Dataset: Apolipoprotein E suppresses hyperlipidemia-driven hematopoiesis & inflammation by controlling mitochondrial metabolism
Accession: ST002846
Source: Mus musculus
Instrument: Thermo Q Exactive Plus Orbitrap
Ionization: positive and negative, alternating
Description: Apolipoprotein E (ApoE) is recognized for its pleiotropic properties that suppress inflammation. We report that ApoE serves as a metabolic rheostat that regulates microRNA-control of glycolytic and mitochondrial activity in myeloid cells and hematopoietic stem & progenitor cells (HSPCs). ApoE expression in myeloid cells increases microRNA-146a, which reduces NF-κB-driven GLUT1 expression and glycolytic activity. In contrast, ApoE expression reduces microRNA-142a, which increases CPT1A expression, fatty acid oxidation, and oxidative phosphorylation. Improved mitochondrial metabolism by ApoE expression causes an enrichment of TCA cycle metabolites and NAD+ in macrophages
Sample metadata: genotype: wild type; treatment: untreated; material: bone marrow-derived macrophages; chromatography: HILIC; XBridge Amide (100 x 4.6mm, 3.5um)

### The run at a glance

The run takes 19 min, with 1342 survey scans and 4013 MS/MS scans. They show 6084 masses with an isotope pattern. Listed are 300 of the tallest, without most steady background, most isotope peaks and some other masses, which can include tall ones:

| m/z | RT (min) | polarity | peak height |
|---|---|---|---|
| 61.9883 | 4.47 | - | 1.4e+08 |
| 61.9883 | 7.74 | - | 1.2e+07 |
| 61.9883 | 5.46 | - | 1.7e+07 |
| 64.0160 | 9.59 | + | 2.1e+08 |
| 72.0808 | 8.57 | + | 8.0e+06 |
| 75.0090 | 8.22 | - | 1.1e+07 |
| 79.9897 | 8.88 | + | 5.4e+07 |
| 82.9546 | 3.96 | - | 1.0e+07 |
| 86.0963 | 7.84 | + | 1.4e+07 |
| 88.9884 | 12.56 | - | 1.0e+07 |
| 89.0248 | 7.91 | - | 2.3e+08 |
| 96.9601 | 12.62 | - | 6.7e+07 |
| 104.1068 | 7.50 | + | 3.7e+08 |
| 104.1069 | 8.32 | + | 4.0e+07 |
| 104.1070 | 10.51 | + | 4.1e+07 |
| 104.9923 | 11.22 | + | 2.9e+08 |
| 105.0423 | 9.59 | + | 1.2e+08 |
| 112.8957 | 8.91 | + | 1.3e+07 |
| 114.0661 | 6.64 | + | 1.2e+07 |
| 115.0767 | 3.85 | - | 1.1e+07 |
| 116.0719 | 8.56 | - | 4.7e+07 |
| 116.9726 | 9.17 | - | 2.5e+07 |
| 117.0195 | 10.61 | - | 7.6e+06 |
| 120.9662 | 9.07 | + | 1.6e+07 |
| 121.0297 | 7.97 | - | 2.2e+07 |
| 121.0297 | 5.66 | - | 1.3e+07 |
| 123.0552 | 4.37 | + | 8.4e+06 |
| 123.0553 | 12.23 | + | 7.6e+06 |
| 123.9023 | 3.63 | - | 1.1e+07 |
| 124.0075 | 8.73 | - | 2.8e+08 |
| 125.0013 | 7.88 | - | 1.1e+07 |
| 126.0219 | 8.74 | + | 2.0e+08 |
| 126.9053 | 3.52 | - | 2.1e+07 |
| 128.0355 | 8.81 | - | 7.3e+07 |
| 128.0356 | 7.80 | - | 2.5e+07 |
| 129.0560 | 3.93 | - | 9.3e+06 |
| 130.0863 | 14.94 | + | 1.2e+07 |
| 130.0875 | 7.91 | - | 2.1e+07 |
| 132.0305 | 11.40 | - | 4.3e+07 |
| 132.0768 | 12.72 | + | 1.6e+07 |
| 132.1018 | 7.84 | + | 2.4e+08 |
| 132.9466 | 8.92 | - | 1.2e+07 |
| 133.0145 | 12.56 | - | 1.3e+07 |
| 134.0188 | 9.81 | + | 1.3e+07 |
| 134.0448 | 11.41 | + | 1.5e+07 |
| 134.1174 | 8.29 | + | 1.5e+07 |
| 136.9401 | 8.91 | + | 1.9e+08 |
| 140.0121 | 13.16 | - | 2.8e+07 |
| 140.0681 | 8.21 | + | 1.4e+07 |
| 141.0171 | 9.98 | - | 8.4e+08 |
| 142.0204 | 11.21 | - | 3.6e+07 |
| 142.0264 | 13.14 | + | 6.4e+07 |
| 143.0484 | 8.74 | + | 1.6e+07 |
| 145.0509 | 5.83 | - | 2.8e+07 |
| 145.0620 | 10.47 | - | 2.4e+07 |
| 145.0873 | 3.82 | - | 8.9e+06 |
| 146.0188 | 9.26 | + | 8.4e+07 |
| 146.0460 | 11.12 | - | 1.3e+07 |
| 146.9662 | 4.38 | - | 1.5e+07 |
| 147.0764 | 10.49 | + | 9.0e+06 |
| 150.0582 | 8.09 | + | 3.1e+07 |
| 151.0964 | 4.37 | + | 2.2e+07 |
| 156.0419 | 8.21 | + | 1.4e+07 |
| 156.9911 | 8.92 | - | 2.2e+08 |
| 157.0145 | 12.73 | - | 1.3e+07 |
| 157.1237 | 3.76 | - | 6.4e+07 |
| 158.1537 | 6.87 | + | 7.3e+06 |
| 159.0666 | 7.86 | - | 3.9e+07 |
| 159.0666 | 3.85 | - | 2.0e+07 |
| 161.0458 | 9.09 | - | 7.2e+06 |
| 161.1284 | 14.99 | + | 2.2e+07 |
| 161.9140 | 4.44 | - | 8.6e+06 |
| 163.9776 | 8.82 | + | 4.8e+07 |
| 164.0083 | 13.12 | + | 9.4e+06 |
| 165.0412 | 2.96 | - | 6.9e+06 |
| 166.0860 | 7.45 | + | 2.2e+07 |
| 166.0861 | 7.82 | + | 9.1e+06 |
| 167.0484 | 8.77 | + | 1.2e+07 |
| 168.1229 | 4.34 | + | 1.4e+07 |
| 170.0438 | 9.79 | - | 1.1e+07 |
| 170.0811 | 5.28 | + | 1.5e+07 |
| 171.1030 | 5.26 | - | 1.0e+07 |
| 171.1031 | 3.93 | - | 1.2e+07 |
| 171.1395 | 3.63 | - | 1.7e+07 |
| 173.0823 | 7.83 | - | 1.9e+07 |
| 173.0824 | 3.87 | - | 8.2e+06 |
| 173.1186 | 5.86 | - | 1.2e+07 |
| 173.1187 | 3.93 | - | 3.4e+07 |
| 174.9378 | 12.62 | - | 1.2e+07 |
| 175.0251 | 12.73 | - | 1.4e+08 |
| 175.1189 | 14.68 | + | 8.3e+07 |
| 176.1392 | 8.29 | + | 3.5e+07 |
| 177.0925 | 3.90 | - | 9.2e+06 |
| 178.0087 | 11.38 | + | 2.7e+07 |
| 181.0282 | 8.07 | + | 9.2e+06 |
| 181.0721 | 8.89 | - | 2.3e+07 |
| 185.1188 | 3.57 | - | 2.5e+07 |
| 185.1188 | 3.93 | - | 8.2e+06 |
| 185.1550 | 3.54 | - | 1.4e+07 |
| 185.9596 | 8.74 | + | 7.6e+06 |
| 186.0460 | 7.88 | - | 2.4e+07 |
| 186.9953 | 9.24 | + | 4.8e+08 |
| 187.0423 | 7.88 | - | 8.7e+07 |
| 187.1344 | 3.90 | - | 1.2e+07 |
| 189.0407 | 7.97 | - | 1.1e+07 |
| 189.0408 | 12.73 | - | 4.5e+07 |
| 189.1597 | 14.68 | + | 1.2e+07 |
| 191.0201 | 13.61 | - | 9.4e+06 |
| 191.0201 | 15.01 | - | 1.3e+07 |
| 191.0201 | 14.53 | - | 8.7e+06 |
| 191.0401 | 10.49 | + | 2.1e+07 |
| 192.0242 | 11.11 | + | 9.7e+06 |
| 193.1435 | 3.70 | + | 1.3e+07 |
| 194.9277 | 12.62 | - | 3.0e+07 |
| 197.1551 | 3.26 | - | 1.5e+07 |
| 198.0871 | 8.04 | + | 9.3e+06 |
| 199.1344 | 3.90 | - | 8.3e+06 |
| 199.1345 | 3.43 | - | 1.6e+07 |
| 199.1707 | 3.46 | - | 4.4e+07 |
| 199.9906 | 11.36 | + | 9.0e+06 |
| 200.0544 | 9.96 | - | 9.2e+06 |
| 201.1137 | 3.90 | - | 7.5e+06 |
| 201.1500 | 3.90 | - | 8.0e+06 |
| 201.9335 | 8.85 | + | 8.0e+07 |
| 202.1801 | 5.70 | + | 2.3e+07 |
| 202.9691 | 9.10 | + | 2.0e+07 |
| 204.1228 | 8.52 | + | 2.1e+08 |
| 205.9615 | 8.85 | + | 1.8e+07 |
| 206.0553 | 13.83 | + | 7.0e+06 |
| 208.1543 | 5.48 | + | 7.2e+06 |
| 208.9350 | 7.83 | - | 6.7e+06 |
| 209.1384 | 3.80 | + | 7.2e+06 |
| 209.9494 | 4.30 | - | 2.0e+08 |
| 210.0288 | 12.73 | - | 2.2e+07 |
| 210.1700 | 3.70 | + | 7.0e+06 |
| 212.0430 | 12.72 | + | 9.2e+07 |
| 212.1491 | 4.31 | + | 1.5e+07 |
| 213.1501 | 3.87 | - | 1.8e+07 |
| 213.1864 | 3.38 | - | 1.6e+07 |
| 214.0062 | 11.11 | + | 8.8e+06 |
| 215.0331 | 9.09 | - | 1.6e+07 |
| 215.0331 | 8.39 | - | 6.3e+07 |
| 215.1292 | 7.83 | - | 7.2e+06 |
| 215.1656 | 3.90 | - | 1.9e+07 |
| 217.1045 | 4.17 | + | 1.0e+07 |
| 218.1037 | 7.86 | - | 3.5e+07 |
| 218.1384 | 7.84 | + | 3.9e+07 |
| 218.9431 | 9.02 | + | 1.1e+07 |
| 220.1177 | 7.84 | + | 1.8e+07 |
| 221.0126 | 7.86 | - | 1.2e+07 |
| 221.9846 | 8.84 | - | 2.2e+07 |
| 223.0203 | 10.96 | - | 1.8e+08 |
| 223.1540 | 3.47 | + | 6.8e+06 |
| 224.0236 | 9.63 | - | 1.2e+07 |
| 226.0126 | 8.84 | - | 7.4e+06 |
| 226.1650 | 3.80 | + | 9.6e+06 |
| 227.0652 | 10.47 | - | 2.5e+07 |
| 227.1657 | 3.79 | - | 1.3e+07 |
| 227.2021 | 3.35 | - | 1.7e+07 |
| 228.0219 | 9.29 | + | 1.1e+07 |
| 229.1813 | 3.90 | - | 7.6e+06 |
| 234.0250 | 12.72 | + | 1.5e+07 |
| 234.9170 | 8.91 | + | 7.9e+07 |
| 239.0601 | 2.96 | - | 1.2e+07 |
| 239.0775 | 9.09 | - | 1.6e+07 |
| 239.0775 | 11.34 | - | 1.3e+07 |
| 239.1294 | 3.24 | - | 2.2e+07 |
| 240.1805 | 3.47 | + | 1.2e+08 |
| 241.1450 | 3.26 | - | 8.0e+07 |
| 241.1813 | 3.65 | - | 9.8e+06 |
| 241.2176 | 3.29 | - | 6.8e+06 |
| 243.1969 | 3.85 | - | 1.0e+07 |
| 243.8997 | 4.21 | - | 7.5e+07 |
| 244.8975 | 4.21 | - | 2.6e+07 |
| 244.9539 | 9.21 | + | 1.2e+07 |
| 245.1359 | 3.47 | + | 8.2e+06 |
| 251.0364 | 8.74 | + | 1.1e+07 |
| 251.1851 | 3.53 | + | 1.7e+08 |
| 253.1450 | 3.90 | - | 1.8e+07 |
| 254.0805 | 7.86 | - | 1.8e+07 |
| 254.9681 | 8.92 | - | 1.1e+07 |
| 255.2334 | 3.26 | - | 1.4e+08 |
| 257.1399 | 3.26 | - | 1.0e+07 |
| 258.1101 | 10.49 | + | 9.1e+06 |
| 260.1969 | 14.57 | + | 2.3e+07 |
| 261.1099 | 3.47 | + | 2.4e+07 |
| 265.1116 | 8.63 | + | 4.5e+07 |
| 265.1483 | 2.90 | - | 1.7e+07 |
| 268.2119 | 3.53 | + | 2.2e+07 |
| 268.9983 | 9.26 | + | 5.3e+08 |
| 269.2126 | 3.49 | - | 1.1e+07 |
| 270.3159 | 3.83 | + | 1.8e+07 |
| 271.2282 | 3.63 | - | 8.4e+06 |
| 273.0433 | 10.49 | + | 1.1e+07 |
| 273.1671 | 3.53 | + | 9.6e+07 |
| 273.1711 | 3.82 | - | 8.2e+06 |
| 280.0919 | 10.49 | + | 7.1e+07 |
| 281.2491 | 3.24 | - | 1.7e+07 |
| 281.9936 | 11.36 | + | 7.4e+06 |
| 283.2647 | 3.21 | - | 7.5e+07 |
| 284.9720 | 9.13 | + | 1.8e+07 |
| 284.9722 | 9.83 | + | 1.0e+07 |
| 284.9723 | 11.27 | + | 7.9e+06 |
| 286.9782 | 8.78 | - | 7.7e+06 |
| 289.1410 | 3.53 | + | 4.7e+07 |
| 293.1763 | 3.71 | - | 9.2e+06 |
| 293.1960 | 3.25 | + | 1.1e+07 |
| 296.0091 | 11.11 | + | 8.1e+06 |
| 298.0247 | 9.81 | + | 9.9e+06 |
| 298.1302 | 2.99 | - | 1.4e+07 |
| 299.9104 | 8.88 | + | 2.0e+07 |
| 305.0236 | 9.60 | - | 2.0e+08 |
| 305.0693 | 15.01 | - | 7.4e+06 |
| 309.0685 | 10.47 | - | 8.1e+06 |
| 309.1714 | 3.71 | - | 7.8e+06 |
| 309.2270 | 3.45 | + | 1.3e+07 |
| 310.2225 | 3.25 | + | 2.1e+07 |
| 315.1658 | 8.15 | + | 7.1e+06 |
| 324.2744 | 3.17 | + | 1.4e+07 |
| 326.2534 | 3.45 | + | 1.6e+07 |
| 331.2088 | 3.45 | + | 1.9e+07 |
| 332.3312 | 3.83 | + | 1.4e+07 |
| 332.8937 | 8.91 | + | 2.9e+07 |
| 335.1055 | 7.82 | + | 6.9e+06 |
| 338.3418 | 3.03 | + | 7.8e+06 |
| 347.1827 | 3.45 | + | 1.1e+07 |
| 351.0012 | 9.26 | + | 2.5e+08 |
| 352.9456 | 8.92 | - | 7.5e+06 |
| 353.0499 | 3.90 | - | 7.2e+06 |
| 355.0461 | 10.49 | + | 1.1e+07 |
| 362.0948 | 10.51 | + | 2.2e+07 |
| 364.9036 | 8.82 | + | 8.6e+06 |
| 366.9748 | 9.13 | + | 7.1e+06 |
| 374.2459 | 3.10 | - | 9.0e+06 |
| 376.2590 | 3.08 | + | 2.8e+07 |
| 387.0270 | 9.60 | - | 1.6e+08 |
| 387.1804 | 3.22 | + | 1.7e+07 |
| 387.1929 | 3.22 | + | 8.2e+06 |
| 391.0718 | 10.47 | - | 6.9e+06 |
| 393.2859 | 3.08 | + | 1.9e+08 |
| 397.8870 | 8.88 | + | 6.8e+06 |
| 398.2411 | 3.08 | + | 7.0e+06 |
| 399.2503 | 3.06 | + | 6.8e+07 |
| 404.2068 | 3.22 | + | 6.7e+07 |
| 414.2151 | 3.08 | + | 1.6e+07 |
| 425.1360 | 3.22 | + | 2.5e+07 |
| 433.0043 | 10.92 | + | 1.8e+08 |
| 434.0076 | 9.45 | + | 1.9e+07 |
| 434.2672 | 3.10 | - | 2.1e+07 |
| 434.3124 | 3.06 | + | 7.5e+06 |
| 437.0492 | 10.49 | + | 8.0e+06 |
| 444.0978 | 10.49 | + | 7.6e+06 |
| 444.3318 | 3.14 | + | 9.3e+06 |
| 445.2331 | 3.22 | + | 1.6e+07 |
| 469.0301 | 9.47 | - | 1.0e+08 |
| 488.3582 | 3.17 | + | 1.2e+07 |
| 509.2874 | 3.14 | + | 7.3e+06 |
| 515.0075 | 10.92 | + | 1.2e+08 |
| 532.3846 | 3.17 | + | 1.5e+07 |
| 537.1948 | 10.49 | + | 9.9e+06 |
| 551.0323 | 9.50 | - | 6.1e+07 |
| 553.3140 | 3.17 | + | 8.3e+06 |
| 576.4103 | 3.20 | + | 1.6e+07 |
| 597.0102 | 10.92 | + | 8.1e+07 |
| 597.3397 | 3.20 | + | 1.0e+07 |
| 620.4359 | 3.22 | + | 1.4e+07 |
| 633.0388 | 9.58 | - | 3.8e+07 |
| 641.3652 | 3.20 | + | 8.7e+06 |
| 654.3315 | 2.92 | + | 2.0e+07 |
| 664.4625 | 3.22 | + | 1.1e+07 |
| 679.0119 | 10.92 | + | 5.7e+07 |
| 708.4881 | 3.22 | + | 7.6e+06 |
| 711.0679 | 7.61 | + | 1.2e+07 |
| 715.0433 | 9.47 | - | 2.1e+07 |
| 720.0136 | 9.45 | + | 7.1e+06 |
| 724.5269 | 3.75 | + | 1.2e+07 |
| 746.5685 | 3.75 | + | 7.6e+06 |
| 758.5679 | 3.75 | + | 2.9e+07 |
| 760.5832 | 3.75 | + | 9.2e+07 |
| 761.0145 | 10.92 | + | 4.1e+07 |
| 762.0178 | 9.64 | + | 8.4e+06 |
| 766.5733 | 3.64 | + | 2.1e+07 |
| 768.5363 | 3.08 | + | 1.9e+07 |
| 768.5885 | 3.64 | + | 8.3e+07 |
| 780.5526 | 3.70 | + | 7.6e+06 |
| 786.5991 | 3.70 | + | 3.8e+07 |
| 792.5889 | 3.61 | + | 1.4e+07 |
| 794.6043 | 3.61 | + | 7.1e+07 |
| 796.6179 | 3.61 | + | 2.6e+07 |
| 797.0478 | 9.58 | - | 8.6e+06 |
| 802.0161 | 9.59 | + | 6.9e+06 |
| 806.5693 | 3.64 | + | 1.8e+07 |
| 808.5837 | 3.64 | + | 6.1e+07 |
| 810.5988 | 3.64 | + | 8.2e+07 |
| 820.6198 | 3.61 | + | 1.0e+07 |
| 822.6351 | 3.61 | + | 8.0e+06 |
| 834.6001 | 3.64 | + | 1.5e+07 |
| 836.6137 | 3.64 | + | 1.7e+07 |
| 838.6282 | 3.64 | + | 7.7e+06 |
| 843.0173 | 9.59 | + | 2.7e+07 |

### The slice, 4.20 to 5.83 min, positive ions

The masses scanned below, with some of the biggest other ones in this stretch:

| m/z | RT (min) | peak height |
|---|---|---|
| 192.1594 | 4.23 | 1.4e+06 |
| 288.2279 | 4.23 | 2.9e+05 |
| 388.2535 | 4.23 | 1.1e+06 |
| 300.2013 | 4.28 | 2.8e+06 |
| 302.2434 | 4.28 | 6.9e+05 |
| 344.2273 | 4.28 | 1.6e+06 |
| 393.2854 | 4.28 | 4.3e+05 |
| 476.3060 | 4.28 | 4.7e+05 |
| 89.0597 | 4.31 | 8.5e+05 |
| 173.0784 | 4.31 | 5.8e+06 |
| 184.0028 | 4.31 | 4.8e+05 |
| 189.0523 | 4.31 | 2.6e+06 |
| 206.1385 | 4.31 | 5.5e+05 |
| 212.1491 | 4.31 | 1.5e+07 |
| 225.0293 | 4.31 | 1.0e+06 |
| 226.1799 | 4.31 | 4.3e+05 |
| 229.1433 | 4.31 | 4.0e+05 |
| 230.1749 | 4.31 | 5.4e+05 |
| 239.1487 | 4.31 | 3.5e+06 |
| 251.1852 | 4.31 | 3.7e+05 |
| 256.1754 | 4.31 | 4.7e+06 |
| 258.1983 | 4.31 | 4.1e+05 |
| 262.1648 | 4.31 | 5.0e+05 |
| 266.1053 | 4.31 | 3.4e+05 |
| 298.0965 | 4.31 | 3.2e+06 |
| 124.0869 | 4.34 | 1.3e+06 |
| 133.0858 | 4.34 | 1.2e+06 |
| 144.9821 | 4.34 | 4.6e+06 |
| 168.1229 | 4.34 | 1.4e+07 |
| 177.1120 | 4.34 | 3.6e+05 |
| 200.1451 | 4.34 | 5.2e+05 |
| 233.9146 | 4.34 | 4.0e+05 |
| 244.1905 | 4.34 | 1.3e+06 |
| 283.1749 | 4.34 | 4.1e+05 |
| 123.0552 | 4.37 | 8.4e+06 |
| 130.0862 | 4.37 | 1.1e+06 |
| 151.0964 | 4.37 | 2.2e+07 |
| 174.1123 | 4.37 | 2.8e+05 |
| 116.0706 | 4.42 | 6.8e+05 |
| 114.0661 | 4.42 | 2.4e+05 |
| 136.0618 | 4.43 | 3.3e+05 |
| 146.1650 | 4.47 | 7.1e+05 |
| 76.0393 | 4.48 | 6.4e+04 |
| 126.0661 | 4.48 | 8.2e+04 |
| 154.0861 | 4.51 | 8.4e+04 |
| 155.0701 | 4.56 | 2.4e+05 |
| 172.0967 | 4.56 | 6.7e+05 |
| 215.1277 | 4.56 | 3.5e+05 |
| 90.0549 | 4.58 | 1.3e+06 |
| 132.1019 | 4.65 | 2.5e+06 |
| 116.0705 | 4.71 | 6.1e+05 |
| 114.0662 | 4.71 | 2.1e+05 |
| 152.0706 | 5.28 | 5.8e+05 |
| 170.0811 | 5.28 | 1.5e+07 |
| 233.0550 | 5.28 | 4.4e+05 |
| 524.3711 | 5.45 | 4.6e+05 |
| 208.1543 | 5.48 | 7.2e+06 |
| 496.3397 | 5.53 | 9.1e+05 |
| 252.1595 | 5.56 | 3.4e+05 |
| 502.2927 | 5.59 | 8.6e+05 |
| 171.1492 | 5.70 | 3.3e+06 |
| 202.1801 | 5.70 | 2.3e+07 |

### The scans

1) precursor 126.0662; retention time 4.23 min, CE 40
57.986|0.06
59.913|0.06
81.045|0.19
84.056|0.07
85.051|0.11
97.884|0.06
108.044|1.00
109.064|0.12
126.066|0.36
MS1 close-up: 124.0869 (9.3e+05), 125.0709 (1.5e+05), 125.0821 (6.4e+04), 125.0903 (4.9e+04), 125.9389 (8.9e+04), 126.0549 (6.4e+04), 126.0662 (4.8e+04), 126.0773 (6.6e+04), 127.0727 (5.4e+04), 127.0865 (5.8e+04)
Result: Small ions: 81.045 C4H5N2+. The spectrum may be mixed.

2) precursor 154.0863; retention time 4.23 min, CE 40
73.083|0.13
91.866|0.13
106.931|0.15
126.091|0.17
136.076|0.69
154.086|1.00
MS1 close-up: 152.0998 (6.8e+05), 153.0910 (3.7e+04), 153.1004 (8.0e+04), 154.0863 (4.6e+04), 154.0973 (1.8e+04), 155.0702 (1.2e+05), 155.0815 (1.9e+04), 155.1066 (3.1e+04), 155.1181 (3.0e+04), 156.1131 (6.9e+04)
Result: C8H12NO2+; most likely C8H11NO2 as [M+H]+. No structure assigned.
Candidates for C8H11NO2 [M+H]+, with the chance of each: 4-Deoxypyridoxine, Cc1ncc(CO)c(C)c1O (0.41); 8-hydroxy-5-methyl-6,7-dihydro-5H-pyrrolizin-3-one, CC1CCC2(O)C=CC(=O)N12 (0.06); 10-oxa-3-azatricyclo[5.2.1.01,5]decan-4-one, O=C1NCC23CCC(CC12)O3 (0.03); other (0.50)

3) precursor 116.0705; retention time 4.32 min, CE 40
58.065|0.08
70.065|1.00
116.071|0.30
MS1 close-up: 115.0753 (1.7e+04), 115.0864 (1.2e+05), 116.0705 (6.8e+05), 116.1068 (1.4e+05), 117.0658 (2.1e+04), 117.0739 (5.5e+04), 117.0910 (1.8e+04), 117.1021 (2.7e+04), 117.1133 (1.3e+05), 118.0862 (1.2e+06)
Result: Likely Proline, O=C(O)C1CCCN1 or a close isomer (C5H9NO2, [M+H]+). Likely class: Carboxylic acids and derivatives.
Candidates for C5H9NO2 [M+H]+, with the chance of each: Proline, O=C(O)C1CCCN1 (0.49); other (0.51)

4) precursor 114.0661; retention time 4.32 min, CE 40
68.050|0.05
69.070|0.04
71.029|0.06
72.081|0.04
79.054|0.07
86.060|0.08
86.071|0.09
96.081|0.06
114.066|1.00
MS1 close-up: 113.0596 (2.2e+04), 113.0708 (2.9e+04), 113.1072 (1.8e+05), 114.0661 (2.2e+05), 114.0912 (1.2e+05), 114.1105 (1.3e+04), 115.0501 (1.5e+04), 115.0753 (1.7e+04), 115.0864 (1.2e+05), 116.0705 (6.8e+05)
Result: The ion is C4H8N3O+.

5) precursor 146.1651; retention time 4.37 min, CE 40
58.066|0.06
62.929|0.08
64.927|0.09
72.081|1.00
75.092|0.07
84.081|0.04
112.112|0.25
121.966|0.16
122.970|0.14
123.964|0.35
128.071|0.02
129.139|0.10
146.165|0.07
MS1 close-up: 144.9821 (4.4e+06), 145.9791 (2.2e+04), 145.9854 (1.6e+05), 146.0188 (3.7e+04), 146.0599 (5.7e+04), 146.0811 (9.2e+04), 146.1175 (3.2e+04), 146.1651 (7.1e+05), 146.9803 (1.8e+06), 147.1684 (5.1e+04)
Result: Tentatively spermidine, NCCCCNCCCN (C7H19N3, [M+H]+). Likely class: Organonitrogen compounds.
Candidates for C7H19N3 [M+H]+, with the chance of each: spermidine, NCCCCNCCCN (0.50); other (0.50)

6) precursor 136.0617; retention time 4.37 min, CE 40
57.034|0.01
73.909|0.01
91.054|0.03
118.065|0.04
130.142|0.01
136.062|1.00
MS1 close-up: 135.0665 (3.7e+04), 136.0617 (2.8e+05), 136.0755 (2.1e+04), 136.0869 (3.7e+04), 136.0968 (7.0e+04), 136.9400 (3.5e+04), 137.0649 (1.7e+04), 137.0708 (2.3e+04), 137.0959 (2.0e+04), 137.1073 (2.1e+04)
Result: Best ion formula, uncertain: C5H6N5+.

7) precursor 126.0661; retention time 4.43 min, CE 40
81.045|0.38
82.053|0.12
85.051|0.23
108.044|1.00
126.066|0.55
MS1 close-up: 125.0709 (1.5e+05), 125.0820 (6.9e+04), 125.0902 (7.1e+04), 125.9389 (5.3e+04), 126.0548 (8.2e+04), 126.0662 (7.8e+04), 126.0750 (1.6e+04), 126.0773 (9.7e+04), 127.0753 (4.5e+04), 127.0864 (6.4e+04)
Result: Best ion formula, uncertain: C5H8N3O+. This spectrum alone may not be enough to confirm it. The spectrum may be mixed.

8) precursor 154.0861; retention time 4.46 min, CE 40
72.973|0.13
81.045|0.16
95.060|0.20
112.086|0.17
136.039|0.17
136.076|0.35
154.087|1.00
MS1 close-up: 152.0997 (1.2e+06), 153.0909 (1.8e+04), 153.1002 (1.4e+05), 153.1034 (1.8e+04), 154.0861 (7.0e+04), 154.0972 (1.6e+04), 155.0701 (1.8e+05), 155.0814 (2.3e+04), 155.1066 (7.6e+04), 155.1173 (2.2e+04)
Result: C8H12NO2+; most likely C8H11NO2 as [M+H]+. No structure assigned.

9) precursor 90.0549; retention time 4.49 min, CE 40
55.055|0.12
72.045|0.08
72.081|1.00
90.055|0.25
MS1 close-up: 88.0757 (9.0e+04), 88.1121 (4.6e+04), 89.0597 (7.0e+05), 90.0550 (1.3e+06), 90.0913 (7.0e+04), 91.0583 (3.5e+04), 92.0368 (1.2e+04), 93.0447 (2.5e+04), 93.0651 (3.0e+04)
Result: The ion is C3H8NO2+. Much of the strong signal is not assigned to this ion.

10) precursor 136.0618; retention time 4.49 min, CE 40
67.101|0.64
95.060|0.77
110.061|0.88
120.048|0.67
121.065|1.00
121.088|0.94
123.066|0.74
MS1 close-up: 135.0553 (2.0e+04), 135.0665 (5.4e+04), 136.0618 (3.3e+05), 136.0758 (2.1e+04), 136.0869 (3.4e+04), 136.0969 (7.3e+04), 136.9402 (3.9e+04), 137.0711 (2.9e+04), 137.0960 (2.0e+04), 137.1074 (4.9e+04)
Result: Best ion formula, uncertain: C5H6N5+. Much of the strong signal is not assigned to this ion.

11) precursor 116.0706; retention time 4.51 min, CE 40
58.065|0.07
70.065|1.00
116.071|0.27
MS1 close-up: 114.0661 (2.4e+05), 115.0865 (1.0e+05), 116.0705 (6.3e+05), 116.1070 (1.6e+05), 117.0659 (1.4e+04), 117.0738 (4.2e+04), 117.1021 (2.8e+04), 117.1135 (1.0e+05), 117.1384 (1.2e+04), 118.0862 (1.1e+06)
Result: Likely Proline, O=C(O)C1CCCN1 or a close isomer (C5H9NO2, [M+H]+). Likely class: Carboxylic acids and derivatives.
Candidates for C5H9NO2 [M+H]+, with the chance of each: Proline, O=C(O)C1CCCN1 (0.49); other (0.51)

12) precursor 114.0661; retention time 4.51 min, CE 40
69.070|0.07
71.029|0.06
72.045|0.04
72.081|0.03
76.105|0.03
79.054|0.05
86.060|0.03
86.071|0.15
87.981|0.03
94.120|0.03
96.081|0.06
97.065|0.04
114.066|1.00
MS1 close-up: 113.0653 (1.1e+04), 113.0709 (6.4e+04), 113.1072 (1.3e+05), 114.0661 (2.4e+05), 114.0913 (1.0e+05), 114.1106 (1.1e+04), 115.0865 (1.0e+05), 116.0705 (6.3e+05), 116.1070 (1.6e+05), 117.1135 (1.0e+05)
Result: C4H8N3O+; most likely C4H7N3O as [M+H]+. No structure assigned.

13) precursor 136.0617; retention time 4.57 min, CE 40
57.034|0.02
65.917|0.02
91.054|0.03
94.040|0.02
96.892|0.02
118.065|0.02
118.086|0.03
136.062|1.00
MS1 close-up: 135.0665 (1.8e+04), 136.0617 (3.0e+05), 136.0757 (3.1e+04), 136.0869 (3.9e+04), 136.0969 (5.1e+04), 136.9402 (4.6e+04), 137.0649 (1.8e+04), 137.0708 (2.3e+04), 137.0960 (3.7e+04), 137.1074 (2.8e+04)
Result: Best ion formula, uncertain: C5H6N5+.

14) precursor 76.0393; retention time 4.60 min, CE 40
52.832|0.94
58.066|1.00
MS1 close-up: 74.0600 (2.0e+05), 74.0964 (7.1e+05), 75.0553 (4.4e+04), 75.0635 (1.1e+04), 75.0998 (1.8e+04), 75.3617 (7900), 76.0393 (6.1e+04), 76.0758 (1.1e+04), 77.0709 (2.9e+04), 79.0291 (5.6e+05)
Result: The ion is C2H6NO2+. A better scan would help confirm this. Much of the strong signal is not assigned to this ion.

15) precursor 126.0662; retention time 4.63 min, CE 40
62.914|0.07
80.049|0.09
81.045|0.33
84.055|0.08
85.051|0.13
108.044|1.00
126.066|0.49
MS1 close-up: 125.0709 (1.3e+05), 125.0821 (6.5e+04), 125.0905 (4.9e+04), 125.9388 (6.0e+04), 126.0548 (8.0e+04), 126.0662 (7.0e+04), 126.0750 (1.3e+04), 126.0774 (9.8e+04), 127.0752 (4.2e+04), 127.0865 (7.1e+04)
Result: Best ion formula, uncertain: C5H8N3O+. A better scan would help confirm this. The spectrum may be mixed.

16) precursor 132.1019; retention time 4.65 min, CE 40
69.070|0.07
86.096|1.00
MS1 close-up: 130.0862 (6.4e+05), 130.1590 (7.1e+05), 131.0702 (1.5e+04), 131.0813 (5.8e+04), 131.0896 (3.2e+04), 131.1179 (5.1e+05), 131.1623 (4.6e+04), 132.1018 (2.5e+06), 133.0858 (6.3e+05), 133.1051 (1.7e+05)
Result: C6H14NO2+; most likely C6H13NO2 as [M+H]+. No structure assigned.
Candidates for C6H13NO2 [M+H]+, with the chance of each: Leucine, CC(C)CC(N)C(=O)O (0.15); Isoleucine, CCC(C)C(N)C(=O)O (0.10); Norleucine, CCCCC(N)C(=O)O (0.04); other (0.71)

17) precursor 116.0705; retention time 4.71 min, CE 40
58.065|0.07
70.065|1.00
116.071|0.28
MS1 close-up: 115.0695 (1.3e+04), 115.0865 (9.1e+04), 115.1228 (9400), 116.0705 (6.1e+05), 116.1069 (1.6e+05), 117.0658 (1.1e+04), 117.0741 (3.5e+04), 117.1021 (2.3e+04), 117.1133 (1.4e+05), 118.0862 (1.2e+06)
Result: Likely Proline, O=C(O)C1CCCN1 or a close isomer (C5H9NO2, [M+H]+).
Candidates for C5H9NO2 [M+H]+, with the chance of each: Proline, O=C(O)C1CCCN1 (0.49); other (0.51)

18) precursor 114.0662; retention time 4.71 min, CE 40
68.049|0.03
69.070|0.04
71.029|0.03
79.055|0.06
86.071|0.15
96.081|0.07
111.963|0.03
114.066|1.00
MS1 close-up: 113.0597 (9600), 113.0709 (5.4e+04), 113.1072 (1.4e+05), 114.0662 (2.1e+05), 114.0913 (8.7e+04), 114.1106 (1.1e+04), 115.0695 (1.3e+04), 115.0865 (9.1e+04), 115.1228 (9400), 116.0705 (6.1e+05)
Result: Likely Creatinine, CN1CC(=O)NC1=N or a close isomer (C4H7N3O, [M+H]+).

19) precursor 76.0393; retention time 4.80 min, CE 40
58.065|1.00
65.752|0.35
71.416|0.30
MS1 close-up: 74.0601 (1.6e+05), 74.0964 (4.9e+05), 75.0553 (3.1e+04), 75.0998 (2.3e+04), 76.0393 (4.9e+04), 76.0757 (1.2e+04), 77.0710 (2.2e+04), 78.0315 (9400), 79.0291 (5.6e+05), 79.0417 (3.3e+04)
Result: The ion is C2H6NO2+. A better scan would help confirm this. Much of the strong signal is not assigned to this ion.

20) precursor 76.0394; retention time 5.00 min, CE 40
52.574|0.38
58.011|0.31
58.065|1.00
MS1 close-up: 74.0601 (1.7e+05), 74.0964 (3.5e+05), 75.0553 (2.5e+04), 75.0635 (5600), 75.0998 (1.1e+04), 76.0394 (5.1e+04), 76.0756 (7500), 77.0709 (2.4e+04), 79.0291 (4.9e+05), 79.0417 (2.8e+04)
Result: Best ion formula, uncertain: C2H6NO2+. A better scan would help confirm this. Much of the strong signal is not assigned to this ion.

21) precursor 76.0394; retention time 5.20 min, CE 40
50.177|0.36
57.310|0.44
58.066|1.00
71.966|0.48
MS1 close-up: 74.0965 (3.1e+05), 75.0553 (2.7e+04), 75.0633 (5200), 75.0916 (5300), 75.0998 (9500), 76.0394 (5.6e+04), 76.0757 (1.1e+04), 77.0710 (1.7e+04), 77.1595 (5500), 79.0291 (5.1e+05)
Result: Best ion formula, uncertain: C2H6NO2+. A better scan would help confirm this. Much of the strong signal is not assigned to this ion.

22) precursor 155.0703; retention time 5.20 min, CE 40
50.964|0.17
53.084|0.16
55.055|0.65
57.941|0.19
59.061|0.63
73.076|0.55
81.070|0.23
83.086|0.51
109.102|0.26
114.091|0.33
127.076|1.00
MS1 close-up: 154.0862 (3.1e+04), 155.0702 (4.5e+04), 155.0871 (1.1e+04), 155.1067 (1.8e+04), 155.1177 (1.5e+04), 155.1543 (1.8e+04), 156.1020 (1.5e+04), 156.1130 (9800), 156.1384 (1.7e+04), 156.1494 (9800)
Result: Best ion formula, uncertain: C8H11O3+. A better scan would help confirm this. The spectrum may be mixed.

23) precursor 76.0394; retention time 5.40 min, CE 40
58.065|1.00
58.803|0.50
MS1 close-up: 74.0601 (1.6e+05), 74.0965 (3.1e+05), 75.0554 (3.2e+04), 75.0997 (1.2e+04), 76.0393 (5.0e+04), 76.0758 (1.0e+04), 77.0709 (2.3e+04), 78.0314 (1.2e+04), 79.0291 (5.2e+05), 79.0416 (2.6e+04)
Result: The ion is C2H6NO2+. A better scan would help confirm this. Much of the strong signal is not assigned to this ion.

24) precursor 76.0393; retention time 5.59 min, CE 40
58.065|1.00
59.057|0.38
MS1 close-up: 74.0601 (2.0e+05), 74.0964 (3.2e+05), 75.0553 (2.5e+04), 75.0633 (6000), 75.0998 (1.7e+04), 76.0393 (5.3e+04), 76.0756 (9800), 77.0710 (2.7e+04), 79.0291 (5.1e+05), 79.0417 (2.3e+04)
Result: The ion is C2H6NO2+. A better scan would help confirm this. Much of the strong signal is not assigned to this ion.

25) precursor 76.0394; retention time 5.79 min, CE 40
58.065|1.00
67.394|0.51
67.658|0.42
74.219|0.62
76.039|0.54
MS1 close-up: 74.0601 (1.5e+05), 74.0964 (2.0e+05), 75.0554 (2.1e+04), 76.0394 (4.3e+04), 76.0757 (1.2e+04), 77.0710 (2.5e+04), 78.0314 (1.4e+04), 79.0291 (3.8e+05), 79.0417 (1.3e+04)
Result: Best ion formula, uncertain: C2H6NO2+. A better scan would help confirm this. Much of the strong signal is not assigned to this ion. The spectrum may be mixed.

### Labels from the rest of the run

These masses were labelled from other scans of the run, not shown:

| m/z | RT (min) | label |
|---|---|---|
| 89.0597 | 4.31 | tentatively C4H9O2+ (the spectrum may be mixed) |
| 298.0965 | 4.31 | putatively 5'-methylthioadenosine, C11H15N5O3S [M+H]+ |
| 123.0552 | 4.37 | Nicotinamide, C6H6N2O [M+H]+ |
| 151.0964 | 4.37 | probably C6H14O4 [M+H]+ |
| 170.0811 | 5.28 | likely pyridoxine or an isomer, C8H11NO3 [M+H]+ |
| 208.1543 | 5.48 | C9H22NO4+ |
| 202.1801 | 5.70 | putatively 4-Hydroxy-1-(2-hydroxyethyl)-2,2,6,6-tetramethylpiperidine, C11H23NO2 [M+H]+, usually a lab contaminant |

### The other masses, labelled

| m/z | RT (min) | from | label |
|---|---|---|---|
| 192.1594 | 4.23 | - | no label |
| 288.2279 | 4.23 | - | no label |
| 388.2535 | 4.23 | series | probably a PEG-type polymer or detergent, one of a series with steps of C2H4O |
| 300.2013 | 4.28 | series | probably a PEG-type polymer or detergent, one of a series with steps of C2H4O |
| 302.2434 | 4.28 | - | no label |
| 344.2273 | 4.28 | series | probably a PEG-type polymer or detergent, one of a series with steps of C2H4O |
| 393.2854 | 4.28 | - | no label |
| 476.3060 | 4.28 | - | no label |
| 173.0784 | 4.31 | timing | probably [M+Na]+ of the molecule that gives 151.0964 (C6H14O4) |
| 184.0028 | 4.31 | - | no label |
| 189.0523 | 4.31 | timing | probably [M+K]+ of the molecule that gives 151.0964 (C6H14O4) |
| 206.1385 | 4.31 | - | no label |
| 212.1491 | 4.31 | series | probably a PEG-type polymer or detergent, one of a series with steps of C2H4O |
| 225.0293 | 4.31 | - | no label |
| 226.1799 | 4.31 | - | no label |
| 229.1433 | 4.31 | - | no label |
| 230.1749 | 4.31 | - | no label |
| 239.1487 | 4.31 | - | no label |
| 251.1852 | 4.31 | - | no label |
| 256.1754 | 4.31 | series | probably a PEG-type polymer or detergent, one of a series with steps of C2H4O |
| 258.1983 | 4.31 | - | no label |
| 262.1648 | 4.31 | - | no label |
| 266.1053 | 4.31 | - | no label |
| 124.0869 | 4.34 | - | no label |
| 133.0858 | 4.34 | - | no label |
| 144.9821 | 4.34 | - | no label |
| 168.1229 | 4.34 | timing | probably [M+NH4]+ of the molecule that gives 151.0964 (C6H14O4) |
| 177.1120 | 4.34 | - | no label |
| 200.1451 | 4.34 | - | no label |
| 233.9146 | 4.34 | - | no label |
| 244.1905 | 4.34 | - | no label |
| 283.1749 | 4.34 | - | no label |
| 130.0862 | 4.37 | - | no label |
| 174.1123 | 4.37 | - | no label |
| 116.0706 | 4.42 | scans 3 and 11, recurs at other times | likely Proline or an isomer, C5H9NO2 [M+H]+ (perhaps background, or a peak's tail) |
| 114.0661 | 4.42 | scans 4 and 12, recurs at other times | probably C4H7N3O [M+H]+ (perhaps background, or a peak's tail) |
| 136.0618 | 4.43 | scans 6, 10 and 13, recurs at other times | tentatively C5H6N5+ (perhaps background, or a peak's tail) |
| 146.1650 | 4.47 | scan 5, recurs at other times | tentatively spermidine, C7H19N3 [M+H]+ (perhaps background, or a peak's tail) |
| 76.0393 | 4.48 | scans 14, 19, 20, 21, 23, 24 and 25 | probably C2H6NO2+ (the spectrum may be mixed) |
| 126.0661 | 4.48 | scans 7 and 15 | tentatively C5H8N3O+ (the spectrum may be mixed) |
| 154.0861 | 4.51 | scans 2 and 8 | probably C8H11NO2 [M+H]+ |
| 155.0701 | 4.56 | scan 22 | tentatively C8H11O3+ (the spectrum may be mixed) |
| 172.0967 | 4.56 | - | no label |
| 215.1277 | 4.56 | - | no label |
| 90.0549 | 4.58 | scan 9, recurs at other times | probably C3H8NO2+ (the spectrum may be mixed) (perhaps background, or a peak's tail) |
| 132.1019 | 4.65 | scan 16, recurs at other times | probably C6H13NO2 [M+H]+ (perhaps background, or a peak's tail) |
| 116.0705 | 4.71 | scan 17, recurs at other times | likely Proline or an isomer, C5H9NO2 [M+H]+ (perhaps background, or a peak's tail) |
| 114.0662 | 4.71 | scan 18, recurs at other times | likely Creatinine or an isomer, C4H7N3O [M+H]+ (perhaps background, or a peak's tail) |
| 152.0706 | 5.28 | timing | probably [M+H-H2O]+ of the molecule that gives 170.0811 (likely pyridoxine or an isomer) |
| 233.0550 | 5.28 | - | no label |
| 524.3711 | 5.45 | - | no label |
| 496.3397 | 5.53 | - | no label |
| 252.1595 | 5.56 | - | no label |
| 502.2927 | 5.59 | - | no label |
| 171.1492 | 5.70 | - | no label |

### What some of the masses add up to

- At 4.37 min, 4 masses probably come from one molecule, C6H14O4: 151.0964 [M+H]+, 173.0784 [M+Na]+, 168.1229 [M+NH4]+ and 189.0523 [M+K]+.
- At 5.28 min, 2 masses probably come from one molecule, likely pyridoxine or an isomer (C8H11NO3): 170.0811 [M+H]+ and 152.0706 [M+H-H2O]+.